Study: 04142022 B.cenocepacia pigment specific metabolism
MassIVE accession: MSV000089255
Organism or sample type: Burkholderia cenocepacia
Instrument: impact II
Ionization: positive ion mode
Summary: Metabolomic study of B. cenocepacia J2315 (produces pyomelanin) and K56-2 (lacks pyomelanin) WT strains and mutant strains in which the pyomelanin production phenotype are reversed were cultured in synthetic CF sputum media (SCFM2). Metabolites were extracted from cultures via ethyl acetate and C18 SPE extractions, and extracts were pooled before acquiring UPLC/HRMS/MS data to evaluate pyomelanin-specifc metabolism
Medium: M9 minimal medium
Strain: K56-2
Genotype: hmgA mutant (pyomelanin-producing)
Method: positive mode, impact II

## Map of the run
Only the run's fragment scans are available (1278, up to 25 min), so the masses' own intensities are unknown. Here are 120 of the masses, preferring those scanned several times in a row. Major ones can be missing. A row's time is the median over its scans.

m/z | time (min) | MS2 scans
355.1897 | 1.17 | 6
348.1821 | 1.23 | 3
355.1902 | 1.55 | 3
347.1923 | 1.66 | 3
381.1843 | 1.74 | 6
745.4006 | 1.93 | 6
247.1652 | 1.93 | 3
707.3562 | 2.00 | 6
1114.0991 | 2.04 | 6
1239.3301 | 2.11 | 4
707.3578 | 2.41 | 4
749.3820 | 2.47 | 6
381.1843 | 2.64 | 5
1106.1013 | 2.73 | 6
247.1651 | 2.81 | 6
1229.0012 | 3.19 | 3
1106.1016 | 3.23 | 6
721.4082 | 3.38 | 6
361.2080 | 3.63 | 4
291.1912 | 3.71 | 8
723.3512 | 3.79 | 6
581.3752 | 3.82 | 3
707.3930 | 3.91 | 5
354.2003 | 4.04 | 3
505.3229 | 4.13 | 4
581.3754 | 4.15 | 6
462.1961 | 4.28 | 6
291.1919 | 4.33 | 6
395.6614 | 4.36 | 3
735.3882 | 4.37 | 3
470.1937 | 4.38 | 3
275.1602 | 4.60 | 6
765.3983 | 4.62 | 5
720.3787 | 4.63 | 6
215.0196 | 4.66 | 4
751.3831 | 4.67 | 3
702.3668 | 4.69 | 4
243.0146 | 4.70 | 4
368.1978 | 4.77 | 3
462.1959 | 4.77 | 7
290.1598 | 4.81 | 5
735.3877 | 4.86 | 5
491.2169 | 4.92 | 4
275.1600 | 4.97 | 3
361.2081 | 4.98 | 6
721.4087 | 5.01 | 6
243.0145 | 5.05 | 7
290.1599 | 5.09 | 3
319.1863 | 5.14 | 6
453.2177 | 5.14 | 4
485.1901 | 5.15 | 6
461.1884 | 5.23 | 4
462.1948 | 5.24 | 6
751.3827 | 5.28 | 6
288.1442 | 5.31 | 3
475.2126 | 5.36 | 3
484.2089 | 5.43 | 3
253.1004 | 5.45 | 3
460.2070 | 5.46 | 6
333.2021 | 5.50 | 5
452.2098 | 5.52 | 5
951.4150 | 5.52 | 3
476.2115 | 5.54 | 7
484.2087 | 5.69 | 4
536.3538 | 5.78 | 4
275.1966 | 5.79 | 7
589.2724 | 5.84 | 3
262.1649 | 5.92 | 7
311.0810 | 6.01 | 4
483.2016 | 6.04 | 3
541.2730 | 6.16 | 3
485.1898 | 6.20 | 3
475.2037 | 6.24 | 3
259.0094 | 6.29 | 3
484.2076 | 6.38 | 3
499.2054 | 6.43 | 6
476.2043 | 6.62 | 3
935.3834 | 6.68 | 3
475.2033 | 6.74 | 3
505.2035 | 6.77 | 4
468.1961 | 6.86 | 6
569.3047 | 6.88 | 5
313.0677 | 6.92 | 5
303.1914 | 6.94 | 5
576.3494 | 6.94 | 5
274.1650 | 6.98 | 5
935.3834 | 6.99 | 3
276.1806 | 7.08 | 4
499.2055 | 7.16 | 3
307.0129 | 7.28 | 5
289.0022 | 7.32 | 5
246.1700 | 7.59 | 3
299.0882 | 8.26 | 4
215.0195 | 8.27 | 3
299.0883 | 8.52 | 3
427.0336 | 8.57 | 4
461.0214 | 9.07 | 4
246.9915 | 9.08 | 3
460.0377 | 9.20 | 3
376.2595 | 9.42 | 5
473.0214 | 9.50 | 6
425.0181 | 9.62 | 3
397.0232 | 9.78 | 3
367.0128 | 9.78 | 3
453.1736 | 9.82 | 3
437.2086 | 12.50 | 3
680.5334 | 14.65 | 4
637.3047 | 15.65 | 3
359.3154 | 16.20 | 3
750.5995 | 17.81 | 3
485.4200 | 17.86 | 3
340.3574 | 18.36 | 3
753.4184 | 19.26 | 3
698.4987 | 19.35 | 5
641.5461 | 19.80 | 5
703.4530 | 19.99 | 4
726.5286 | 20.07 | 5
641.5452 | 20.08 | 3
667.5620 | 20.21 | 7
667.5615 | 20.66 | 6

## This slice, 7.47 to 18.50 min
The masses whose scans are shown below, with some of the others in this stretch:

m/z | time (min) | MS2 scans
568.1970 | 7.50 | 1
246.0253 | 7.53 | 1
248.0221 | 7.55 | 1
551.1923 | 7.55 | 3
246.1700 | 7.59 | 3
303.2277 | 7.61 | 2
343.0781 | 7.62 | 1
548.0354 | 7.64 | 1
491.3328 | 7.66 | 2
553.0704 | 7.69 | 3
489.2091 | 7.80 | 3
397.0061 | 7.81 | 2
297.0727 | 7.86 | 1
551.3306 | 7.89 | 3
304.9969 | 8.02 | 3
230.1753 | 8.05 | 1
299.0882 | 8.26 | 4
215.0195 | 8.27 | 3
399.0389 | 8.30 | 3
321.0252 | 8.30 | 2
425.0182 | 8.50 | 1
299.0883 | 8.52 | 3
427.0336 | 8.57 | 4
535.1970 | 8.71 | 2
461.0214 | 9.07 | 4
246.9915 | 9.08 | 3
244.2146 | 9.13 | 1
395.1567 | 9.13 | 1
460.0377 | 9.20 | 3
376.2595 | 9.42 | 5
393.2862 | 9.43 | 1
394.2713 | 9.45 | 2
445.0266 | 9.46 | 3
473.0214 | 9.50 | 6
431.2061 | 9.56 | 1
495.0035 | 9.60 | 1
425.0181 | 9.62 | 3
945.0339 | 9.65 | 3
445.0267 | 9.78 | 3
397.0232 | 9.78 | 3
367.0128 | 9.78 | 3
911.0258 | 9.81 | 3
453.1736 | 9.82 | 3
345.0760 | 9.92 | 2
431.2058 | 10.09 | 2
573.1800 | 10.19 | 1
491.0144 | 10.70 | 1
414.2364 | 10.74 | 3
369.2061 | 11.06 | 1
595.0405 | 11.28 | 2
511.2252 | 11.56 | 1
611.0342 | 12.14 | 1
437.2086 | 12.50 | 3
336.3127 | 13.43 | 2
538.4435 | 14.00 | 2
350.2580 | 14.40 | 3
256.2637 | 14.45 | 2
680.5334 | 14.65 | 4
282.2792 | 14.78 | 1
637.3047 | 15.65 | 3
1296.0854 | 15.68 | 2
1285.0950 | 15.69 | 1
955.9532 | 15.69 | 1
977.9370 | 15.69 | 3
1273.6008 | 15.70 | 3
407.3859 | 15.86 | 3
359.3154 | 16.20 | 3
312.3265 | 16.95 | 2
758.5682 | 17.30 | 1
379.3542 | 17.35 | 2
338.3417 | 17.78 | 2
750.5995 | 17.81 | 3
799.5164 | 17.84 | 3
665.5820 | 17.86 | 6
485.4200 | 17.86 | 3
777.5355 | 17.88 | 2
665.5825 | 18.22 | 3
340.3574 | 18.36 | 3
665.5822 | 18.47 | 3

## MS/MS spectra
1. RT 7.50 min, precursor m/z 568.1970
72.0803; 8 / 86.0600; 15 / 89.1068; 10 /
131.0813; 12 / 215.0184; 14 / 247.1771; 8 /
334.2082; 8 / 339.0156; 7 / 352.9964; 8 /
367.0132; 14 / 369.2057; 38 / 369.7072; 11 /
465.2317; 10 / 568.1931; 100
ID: By mass alone: 89.1068 C4H13N2+, 86.0600 C4H8NO+, 72.0803 C4H10N+.

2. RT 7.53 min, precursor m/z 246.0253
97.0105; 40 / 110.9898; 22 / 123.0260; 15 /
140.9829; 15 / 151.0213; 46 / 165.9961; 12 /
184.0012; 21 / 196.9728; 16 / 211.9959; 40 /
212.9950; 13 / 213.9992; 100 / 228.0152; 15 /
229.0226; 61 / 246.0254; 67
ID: Mass differences fit H2O to 228.0152, CH4O to 213.9992. Tentative formulas, best first: C9H12NO3S2+ 0.32.

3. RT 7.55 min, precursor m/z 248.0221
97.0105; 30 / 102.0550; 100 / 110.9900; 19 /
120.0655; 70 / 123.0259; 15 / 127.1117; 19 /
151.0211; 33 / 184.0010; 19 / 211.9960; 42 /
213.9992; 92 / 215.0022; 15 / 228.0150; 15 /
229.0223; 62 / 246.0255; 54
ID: Mass differences fit HF to 228.0150. By mass alone: 102.0550 C4H8NO2+.

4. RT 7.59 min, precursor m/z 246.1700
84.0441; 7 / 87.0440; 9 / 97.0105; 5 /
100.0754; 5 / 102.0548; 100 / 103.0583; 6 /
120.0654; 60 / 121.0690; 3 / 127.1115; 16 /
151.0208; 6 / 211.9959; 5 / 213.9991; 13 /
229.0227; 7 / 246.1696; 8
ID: Ion formula C12H24NO4+; adduct and structure open.
Fragment ions: 84.0441 C4H6NO+; 87.0440 C4H7O2+; 100.0754 C5H10NO+; 102.0548 C4H8NO2+; 120.0654 C4H10NO3+; 127.1115 C8H15O+; 246.1696 precursor

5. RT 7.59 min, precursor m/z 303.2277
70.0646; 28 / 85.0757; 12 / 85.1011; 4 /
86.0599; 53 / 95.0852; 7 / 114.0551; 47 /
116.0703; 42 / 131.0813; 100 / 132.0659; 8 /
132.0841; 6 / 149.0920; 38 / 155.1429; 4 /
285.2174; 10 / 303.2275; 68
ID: Ion formula C15H31N2O4+; adduct and structure open.
Fragment ions: 70.0646 C4H8N+; 85.0757 C4H9N2+; 86.0599 C4H8NO+; 95.0852 C7H11+; 114.0551 C5H8NO2+; 116.0703 C5H10NO2+; 132.0659 C5H10NO3+; 149.0920 C5H13N2O3+; 155.1429 C10H19O+; 285.2174 C15H29N2O3+; 303.2275 precursor

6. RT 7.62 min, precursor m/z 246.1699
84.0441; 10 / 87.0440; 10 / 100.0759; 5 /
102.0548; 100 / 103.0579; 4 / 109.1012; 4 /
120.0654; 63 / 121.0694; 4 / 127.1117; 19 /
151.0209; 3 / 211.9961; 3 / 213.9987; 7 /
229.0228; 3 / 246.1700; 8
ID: Ion formula C12H24NO4+; adduct and structure open.
Fragment ions: 84.0441 C4H6NO+; 87.0440 C4H7O2+; 100.0759 C5H10NO+; 102.0548 C4H8NO2+; 120.0654 C4H10NO3+; 127.1117 C8H15O+; 246.1700 precursor

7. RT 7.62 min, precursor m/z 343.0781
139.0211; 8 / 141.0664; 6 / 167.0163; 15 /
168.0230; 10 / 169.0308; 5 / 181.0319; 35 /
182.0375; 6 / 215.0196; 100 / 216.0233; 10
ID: Tentative formulas, best first: C14H19N2O4S2+ 0.34.

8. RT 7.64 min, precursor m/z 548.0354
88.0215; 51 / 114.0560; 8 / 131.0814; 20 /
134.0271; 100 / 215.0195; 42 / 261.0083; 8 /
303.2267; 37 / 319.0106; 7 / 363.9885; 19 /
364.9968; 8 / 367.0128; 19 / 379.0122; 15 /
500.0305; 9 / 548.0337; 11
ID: By mass alone: 114.0560 C5H8NO2+.

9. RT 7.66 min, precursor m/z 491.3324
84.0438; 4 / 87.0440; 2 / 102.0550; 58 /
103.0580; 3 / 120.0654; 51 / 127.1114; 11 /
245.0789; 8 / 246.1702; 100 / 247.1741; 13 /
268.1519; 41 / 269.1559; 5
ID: Ion formula C24H47N2O8+; adduct and structure open.
Fragment ions: 84.0438 C4H6NO+; 102.0550 C4H8NO2+; 120.0654 C4H10NO3+; 127.1114 C8H15O+; 245.0789 C14H13O4+; 246.1702 C12H24NO4+

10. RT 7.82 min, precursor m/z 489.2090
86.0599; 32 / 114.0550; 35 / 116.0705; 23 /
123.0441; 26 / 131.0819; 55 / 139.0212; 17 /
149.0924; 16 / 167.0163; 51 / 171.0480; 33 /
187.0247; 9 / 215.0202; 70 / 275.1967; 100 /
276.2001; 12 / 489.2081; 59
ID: By mass alone: 116.0705 C5H10NO2+, 114.0550 C5H8NO2+, 86.0599 C4H8NO+.

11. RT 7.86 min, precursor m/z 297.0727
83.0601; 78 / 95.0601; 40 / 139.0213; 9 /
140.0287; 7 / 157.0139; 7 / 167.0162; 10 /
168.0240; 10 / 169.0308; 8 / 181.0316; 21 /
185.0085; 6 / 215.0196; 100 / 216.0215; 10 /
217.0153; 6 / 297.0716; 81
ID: By mass alone: 95.0601 C5H7N2+, 83.0601 C4H7N2+. Tentative formulas, best first: C13H17N2O2S2+ 0.40.

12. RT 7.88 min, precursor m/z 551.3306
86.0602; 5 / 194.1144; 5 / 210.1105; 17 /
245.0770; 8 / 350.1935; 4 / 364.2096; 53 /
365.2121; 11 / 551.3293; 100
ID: By mass alone: 86.0602 C4H8NO+. Tentative formulas, best first: C27H48N2NaO8+ 0.09.

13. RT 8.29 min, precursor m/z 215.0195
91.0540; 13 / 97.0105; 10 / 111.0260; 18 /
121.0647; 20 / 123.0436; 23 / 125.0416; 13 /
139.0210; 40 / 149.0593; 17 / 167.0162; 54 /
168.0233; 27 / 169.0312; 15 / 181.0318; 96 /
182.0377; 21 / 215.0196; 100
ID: C9H11O2S2+; most likely C9H10O2S2 as [M+H]+. No structure assigned.
Fragment ions: 91.0540 C7H7+; 97.0105 C5H5S+; 111.0260 C6H7S+; 121.0647 C8H9O+; 123.0436 C7H7O2+; 125.0416 C7H9S+; 139.0210 C7H7OS+; 149.0593 C9H9O2+; 167.0162 C8H7O2S+; 169.0312 C8H9O2S+; 181.0318 C9H9O2S+; 215.0196 precursor
Ranked candidates for C9H10O2S2 [M+H]+: CSC1=C(SC)C(=O)C(C)=CC1=O: 0.15; CSC1=CC(=O)C(C)=C(SC)C1=O (in silico): 0.08; CSC1=CC(=O)C(SC)=C(C)C1=O (in silico): 0.04; other: 0.73

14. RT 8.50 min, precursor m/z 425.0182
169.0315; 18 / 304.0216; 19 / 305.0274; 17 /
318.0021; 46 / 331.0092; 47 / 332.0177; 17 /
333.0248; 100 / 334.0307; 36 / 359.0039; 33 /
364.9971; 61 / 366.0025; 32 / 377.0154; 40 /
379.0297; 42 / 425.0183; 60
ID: Mass differences fit CH4S to 377.0154, C2H4O2 to 364.9971.

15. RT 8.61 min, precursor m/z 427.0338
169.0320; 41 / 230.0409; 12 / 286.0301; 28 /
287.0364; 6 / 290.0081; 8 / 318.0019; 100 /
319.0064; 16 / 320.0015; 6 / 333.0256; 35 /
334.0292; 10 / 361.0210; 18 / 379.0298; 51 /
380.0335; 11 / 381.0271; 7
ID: Likely iron adduct ion: FeC16H19O10+.

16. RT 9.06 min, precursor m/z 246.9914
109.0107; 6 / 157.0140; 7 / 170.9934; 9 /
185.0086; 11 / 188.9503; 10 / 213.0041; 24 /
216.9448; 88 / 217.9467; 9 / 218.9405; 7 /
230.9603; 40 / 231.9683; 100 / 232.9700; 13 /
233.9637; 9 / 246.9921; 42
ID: Level 2: C9H10O2S3 | [M+H]+ | CSC1=CC(=O)C(SC)=C(SC)C1=O.
Fragment ions: 185.0086 C8H9OS2+; 188.9503 C6H5OS3+; 213.0041 C9H9O2S2+; 216.9448 C7H5O2S3+; 230.9603 C8H7O2S3+; 246.9921 precursor

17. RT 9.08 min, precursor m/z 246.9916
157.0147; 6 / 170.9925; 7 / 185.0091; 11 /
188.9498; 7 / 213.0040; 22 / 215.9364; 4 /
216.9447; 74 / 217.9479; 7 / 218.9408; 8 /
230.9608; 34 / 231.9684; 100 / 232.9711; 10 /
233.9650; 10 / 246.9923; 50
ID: C9H10O2S3, [M+H]+, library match (level 2). SMILES CSC1=CC(=O)C(SC)=C(SC)C1=O.
Fragment ions: 185.0091 C8H9OS2+; 188.9498 C6H5OS3+; 213.0040 C9H9O2S2+; 216.9447 C7H5O2S3+; 230.9608 C8H7O2S3+; 246.9923 precursor

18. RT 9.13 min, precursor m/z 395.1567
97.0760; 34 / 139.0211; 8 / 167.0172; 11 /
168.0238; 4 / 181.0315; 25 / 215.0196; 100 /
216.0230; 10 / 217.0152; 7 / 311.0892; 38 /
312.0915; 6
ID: By mass alone: 97.0760 C5H9N2+. Tentative formulas, best first: C17H23N4O7+ 0.08.

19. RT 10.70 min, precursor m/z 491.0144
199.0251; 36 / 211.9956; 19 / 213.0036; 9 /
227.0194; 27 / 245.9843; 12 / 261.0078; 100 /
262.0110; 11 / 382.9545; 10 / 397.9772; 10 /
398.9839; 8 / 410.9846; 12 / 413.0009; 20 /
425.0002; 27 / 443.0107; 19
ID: Mass differences fit CH4S to 443.0107. Tentative formulas, best first: C17H15O15S+ 0.18.

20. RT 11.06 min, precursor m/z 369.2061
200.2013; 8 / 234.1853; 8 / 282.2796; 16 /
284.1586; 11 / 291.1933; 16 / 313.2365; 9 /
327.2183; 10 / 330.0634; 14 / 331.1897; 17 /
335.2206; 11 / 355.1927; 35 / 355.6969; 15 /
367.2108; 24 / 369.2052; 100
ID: Mass differences fit H2S to 335.2206.

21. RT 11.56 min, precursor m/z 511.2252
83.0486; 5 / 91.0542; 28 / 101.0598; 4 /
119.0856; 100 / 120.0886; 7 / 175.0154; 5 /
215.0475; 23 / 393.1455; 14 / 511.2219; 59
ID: By mass alone: 119.0856 C9H11+, 91.0542 C7H7+. Tentative formulas, best first: C28H35N2O5S+ 0.14.

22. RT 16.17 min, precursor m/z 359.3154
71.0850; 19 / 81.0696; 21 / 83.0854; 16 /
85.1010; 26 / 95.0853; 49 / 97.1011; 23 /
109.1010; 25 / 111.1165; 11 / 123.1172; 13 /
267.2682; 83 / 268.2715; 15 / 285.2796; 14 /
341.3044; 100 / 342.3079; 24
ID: Tentative: MG 18:0 (C21H42O4, [M+H]+).
Fragment ions: 71.0850 C5H11+; 81.0696 C6H9+; 83.0854 C6H11+; 85.1010 C6H13+; 95.0853 C7H11+; 97.1011 C7H13+; 109.1010 C8H13+; 111.1165 C8H15+; 123.1172 C9H15+; 267.2682 C18H35O+; 285.2796 C18H37O2+; 341.3044 C21H41O3+

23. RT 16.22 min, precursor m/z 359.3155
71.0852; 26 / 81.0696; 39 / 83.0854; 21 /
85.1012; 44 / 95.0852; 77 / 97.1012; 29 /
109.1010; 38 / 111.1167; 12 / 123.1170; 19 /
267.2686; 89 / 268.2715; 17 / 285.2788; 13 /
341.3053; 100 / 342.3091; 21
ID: MG 18:0, C21H42O4, [M+H]+ (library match).
Fragment ions: 71.0852 C5H11+; 81.0696 C6H9+; 83.0854 C6H11+; 85.1012 C6H13+; 95.0852 C7H11+; 97.1012 C7H13+; 109.1010 C8H13+; 111.1167 C8H15+; 123.1170 C9H15+; 267.2686 C18H35O+; 285.2788 C18H37O2+; 341.3053 C21H41O3+

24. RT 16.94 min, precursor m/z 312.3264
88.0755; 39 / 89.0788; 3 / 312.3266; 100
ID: Ion formula C20H42NO+; adduct and structure open.
Fragment ions: 88.0755 C4H10NO+; 312.3266 precursor

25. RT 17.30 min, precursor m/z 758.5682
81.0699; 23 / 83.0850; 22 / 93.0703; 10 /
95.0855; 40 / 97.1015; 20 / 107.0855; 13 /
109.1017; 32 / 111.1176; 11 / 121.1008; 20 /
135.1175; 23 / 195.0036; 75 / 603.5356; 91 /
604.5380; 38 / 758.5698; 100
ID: Best ion formula, uncertain: C42H81NO8P+.
Fragment ions: 81.0699 C6H9+; 83.0850 C6H11+; 93.0703 C7H9+; 95.0855 C7H11+; 97.1015 C7H13+; 107.0855 C8H11+; 109.1017 C8H13+; 111.1176 C8H15+; 121.1008 C9H13+; 135.1175 C10H15+; 195.0036 C5H8O6P+; 603.5356 C39H71O4+; 758.5698 precursor

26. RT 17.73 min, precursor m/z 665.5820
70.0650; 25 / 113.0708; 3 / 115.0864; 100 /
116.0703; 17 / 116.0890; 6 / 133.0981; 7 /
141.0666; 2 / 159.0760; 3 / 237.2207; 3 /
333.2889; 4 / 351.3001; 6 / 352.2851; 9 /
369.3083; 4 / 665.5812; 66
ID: C40H77N2O5+; most likely C40H76N2O5 as [M+H]+. No structure assigned.
Fragment ions: 70.0650 C4H8N+; 115.0864 C5H11N2O+; 116.0703 C5H10NO2+; 133.0981 C5H13N2O2+; 333.2889 C21H37N2O+; 351.3001 C21H39N2O2+; 352.2851 C21H38NO3+; 665.5812 precursor
Ranked candidates for C40H76N2O5 [M+H]+: CCCCCCCCCCCCCC(CC(=O)NC(CCCN)C(=O)O)OC(=O)CCCCCCCCCC1CC1CCCCCC: 0.47; CCCCCCCCCC=CCCCCCCCC(=O)OC(CCCCCCCC)CCCCCCC(=O)NC(CCCN)C(=O)O: 0.12; CCCCCCC=CCCCCCCCC(=O)OC(CCCCCCCCCC)CCCCCCCC(=O)NC(CCCN)C(=O)O: 0.03; other: 0.38

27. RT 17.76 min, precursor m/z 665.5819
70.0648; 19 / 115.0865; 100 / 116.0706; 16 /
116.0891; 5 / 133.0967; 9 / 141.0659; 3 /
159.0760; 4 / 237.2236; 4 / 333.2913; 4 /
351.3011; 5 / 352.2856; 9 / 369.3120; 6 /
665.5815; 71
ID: C40H77N2O5+; most likely C40H76N2O5 as [M+H]+. No structure assigned.
Fragment ions: 70.0648 C4H8N+; 115.0865 C5H11N2O+; 116.0706 C5H10NO2+; 133.0967 C5H13N2O2+; 333.2913 C21H37N2O+; 351.3011 C21H39N2O2+; 352.2856 C21H38NO3+; 369.3120 C21H41N2O3+; 665.5815 precursor
Ranked candidates for C40H76N2O5 [M+H]+: CCCCCCCCCCCCCC(CC(=O)NC(CCCN)C(=O)O)OC(=O)CCCCCCCCCC1CC1CCCCCC: 0.47; CCCCCCCCCC=CCCCCCCCC(=O)OC(CCCCCCCC)CCCCCCC(=O)NC(CCCN)C(=O)O: 0.12; CCCCCCC=CCCCCCCCC(=O)OC(CCCCCCCCCC)CCCCCCCC(=O)NC(CCCN)C(=O)O: 0.03; other: 0.38

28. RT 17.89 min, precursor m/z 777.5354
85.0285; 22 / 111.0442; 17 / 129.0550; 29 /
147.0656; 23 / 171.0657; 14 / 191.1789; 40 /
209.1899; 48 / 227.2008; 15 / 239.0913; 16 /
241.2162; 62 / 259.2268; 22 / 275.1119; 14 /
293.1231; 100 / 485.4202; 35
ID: C41H77O13+; most likely C41H76O13 as [M+H]+. No structure assigned.
Fragment ions: 85.0285 C4H5O2+; 111.0442 C6H7O2+; 129.0550 C6H9O3+; 147.0656 C6H11O4+; 171.0657 C8H11O4+; 191.1789 C14H23+; 209.1899 C14H25O+; 227.2008 C14H27O2+; 239.0913 C12H15O5+; 241.2162 C15H29O2+; 259.2268 C15H31O3+; 275.1119 C12H19O7+; 293.1231 C12H21O8+; 485.4202 C29H57O5+

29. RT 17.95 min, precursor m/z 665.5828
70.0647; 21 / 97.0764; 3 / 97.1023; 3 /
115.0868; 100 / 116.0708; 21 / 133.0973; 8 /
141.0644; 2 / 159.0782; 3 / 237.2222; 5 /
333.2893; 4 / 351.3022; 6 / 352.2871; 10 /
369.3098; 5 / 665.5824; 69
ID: C40H77N2O5+; most likely C40H76N2O5 as [M+H]+. No structure assigned.
Fragment ions: 70.0647 C4H8N+; 115.0868 C5H11N2O+; 116.0708 C5H10NO2+; 133.0973 C5H13N2O2+; 237.2222 C16H29O+; 333.2893 C21H37N2O+; 369.3098 C21H41N2O3+; 665.5824 precursor
Ranked candidates for C40H76N2O5 [M+H]+: CCCCCCCCCCCCCC(CC(=O)NC(CCCN)C(=O)O)OC(=O)CCCCCCCCCC1CC1CCCCCC: 0.47; CCCCCCCCCC=CCCCCCCCC(=O)OC(CCCCCCCC)CCCCCCC(=O)NC(CCCN)C(=O)O: 0.12; CCCCCCC=CCCCCCCCC(=O)OC(CCCCCCCCCC)CCCCCCCC(=O)NC(CCCN)C(=O)O: 0.03; other: 0.38

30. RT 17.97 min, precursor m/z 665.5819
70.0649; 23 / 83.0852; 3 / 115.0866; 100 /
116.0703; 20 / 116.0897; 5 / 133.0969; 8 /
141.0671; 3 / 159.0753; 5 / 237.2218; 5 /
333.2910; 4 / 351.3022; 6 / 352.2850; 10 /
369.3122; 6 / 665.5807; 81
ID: C40H77N2O5+; most likely C40H76N2O5 as [M+H]+. No structure assigned. Class: Carboxylic acids and derivatives.
Fragment ions: 70.0649 C4H8N+; 115.0866 C5H11N2O+; 116.0703 C5H10NO2+; 133.0969 C5H13N2O2+; 159.0753 C6H11N2O3+; 237.2218 C16H29O+; 333.2910 C21H37N2O+; 352.2850 C21H38NO3+; 369.3122 C21H41N2O3+; 665.5807 precursor
Ranked candidates for C40H76N2O5 [M+H]+: CCCCCCCCCCCCCC(CC(=O)NC(CCCN)C(=O)O)OC(=O)CCCCCCCCCC1CC1CCCCCC: 0.47; CCCCCCCCCC=CCCCCCCCC(=O)OC(CCCCCCCC)CCCCCCC(=O)NC(CCCN)C(=O)O: 0.12; CCCCCCC=CCCCCCCCC(=O)OC(CCCCCCCCCC)CCCCCCCC(=O)NC(CCCN)C(=O)O: 0.03; other: 0.38

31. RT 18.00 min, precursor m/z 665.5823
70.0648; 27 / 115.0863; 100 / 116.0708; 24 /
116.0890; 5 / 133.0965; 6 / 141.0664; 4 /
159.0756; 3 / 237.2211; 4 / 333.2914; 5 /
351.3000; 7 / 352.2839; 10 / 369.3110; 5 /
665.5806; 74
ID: C40H77N2O5+; most likely C40H76N2O5 as [M+H]+. No structure assigned.
Fragment ions: 70.0648 C4H8N+; 115.0863 C5H11N2O+; 116.0708 C5H10NO2+; 133.0965 C5H13N2O2+; 333.2914 C21H37N2O+; 351.3000 C21H39N2O2+; 352.2839 C21H38NO3+; 369.3110 C21H41N2O3+; 665.5806 precursor
Ranked candidates for C40H76N2O5 [M+H]+: CCCCCCCCCCCCCC(CC(=O)NC(CCCN)C(=O)O)OC(=O)CCCCCCCCCC1CC1CCCCCC: 0.47; CCCCCCCCCC=CCCCCCCCC(=O)OC(CCCCCCCC)CCCCCCC(=O)NC(CCCN)C(=O)O: 0.12; CCCCCCC=CCCCCCCCC(=O)OC(CCCCCCCCCC)CCCCCCCC(=O)NC(CCCN)C(=O)O: 0.03; other: 0.38

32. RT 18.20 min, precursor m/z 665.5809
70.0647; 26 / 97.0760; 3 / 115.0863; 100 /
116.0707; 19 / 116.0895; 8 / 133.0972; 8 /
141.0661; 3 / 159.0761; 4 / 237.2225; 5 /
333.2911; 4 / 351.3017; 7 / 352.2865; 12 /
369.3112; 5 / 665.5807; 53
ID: C40H77N2O5+; most likely C40H76N2O5 as [M+H]+. No structure assigned.
Fragment ions: 70.0647 C4H8N+; 115.0863 C5H11N2O+; 116.0707 C5H10NO2+; 133.0972 C5H13N2O2+; 237.2225 C16H29O+; 333.2911 C21H37N2O+; 369.3112 C21H41N2O3+; 665.5807 precursor
Ranked candidates for C40H76N2O5 [M+H]+: CCCCCCCCCCCCCC(CC(=O)NC(CCCN)C(=O)O)OC(=O)CCCCCCCCCC1CC1CCCCCC: 0.47; CCCCCCCCCC=CCCCCCCCC(=O)OC(CCCCCCCC)CCCCCCC(=O)NC(CCCN)C(=O)O: 0.12; CCCCCCC=CCCCCCCCC(=O)OC(CCCCCCCCCC)CCCCCCCC(=O)NC(CCCN)C(=O)O: 0.03; other: 0.38

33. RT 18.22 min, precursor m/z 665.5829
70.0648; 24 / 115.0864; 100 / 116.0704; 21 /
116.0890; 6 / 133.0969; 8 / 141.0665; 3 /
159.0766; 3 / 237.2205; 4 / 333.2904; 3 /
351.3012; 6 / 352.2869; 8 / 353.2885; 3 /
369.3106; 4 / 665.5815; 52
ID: C40H77N2O5+; most likely C40H76N2O5 as [M+H]+. No structure assigned.
Fragment ions: 70.0648 C4H8N+; 115.0864 C5H11N2O+; 116.0704 C5H10NO2+; 133.0969 C5H13N2O2+; 237.2205 C16H29O+; 369.3106 C21H41N2O3+; 665.5815 precursor
Ranked candidates for C40H76N2O5 [M+H]+: CCCCCCCCCCCCCC(CC(=O)NC(CCCN)C(=O)O)OC(=O)CCCCCCCCCC1CC1CCCCCC: 0.47; CCCCCCCCCC=CCCCCCCCC(=O)OC(CCCCCCCC)CCCCCCC(=O)NC(CCCN)C(=O)O: 0.12; CCCCCCC=CCCCCCCCC(=O)OC(CCCCCCCCCC)CCCCCCCC(=O)NC(CCCN)C(=O)O: 0.03; other: 0.38

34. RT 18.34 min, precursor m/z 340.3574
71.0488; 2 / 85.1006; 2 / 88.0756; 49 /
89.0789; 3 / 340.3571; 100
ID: Ion formula C22H46NO+; adduct and structure open.
Fragment ions: 71.0488 C4H7O+; 88.0756 C4H10NO+; 340.3571 precursor
Ranked candidates for C22H45NO [M+H]+: 4-octadecylmorpholine, CCCCCCCCCCCCCCCCCCN1CCOCC1: 0.12; Docosanamide, CCCCCCCCCCCCCCCCCCCCCC(N)=O: 0.07; 4-(16-methylheptadecyl)morpholine, CC(C)CCCCCCCCCCCCCCCN1CCOCC1: 0.07; other: 0.74

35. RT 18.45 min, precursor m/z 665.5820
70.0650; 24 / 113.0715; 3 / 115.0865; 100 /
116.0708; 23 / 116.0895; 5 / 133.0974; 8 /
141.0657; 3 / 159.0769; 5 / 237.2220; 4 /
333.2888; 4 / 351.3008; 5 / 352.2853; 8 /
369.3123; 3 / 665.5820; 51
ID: C40H77N2O5+; most likely C40H76N2O5 as [M+H]+. No structure assigned.
Fragment ions: 70.0650 C4H8N+; 115.0865 C5H11N2O+; 116.0708 C5H10NO2+; 133.0974 C5H13N2O2+; 159.0769 C6H11N2O3+; 237.2220 C16H29O+; 351.3008 C21H39N2O2+; 352.2853 C21H38NO3+; 665.5820 precursor
Ranked candidates for C40H76N2O5 [M+H]+: CCCCCCCCCCCCCC(CC(=O)NC(CCCN)C(=O)O)OC(=O)CCCCCCCCCC1CC1CCCCCC: 0.47; CCCCCCCCCC=CCCCCCCCC(=O)OC(CCCCCCCC)CCCCCCC(=O)NC(CCCN)C(=O)O: 0.12; CCCCCCC=CCCCCCCCC(=O)OC(CCCCCCCCCC)CCCCCCCC(=O)NC(CCCN)C(=O)O: 0.03; other: 0.38

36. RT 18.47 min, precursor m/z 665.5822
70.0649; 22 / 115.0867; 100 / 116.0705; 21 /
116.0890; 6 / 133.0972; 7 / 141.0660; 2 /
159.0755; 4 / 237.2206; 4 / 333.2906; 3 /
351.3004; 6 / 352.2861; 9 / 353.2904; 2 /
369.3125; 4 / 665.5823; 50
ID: C40H77N2O5+; most likely C40H76N2O5 as [M+H]+. No structure assigned.
Fragment ions: 70.0649 C4H8N+; 115.0867 C5H11N2O+; 116.0705 C5H10NO2+; 133.0972 C5H13N2O2+; 351.3004 C21H39N2O2+; 352.2861 C21H38NO3+; 369.3125 C21H41N2O3+; 665.5823 precursor
Ranked candidates for C40H76N2O5 [M+H]+: CCCCCCCCCCCCCC(CC(=O)NC(CCCN)C(=O)O)OC(=O)CCCCCCCCCC1CC1CCCCCC: 0.47; CCCCCCCCCC=CCCCCCCCC(=O)OC(CCCCCCCC)CCCCCCC(=O)NC(CCCN)C(=O)O: 0.12; CCCCCCC=CCCCCCCCC(=O)OC(CCCCCCCCCC)CCCCCCCC(=O)NC(CCCN)C(=O)O: 0.03; other: 0.38

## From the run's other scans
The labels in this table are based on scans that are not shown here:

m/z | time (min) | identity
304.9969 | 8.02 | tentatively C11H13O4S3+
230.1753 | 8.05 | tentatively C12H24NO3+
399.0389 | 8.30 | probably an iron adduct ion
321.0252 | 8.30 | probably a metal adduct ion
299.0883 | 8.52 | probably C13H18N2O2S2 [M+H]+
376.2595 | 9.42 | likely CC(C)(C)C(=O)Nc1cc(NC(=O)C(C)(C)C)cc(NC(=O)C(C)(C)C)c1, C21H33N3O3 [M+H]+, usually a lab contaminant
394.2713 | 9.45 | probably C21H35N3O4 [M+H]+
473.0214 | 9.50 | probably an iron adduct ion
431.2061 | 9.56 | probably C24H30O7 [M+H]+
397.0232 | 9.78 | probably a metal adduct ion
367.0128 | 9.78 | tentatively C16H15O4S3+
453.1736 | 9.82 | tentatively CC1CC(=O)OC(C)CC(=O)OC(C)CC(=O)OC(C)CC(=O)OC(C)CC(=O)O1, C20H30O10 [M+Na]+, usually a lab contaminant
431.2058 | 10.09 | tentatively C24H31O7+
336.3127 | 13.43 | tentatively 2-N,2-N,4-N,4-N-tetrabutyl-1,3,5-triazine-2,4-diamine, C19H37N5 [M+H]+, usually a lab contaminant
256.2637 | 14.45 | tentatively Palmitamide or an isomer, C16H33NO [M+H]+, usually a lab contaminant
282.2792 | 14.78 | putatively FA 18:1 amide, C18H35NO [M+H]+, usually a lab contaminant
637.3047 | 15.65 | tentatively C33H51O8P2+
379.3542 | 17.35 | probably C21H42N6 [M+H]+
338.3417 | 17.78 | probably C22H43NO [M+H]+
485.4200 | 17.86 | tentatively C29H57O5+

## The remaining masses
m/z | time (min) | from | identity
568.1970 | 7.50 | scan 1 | unassigned
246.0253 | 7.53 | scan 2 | unassigned
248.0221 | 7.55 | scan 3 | unassigned
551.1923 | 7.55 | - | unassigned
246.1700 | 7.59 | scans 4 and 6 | C12H24NO4+
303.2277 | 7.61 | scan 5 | C15H31N2O4+
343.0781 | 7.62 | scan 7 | unassigned
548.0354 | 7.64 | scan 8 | unassigned
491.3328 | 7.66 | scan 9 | C24H47N2O8+
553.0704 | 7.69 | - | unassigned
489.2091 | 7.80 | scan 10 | unassigned
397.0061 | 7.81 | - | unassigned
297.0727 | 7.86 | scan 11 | unassigned
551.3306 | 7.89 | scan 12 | unassigned
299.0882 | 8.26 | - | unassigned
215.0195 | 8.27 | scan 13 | probably C9H10O2S2 [M+H]+
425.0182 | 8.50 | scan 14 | unassigned
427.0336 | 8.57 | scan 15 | probably an iron adduct ion
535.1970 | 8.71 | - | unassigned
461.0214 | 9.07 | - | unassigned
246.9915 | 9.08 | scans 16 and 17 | putatively CSC1=CC(=O)C(SC)=C(SC)C1=O, C9H10O2S3 [M+H]+
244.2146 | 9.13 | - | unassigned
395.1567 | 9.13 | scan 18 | unassigned
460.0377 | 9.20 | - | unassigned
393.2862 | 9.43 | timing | probably [M+NH4]+ of the molecule that gives 376.2595 (C21H33N3O3), usually a lab contaminant
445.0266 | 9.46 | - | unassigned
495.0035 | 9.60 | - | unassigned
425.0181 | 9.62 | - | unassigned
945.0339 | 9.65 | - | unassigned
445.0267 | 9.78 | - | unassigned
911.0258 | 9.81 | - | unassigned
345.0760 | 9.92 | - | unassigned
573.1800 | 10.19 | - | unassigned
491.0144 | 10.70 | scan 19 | unassigned
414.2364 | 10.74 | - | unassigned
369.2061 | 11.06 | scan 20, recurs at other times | unassigned (perhaps background, or a peak's tail)
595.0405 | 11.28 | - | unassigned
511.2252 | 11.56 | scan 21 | unassigned
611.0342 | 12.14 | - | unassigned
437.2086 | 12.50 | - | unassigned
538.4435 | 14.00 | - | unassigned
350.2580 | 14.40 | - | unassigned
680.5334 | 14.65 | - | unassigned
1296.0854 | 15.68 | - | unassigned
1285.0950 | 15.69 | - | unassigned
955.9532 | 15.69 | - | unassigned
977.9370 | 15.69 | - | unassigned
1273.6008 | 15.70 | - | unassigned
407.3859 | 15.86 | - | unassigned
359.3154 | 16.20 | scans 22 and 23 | putatively MG 18:0, C21H42O4 [M+H]+
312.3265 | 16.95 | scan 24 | C20H42NO+
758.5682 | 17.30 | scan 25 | tentatively C42H81NO8P+
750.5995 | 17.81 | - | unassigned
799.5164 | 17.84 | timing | probably [M+Na]+ of the molecule that gives 777.5355 (C41H76O13)
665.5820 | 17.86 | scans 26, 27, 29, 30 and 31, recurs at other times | probably C40H76N2O5 [M+H]+ (perhaps background, or a peak's tail)
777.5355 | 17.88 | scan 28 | probably C41H76O13 [M+H]+
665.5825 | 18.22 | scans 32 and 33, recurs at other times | probably C40H76N2O5 [M+H]+ (perhaps background, or a peak's tail)
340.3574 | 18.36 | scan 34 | C22H46NO+
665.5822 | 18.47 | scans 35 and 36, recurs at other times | probably C40H76N2O5 [M+H]+ (perhaps background, or a peak's tail)

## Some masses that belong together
- At 9.42 min, 2 masses probably come from one molecule, likely CC(C)(C)C(=O)Nc1cc(NC(=O)C(C)(C)C)cc(NC(=O)C(C)(C)C)c1 (C21H33N3O3), usually a lab contaminant: 376.2595 [M+H]+ and 393.2862 [M+NH4]+.
- At 17.88 min, 2 masses probably come from one molecule, C41H76O13: 777.5355 [M+H]+ and 799.5164 [M+Na]+.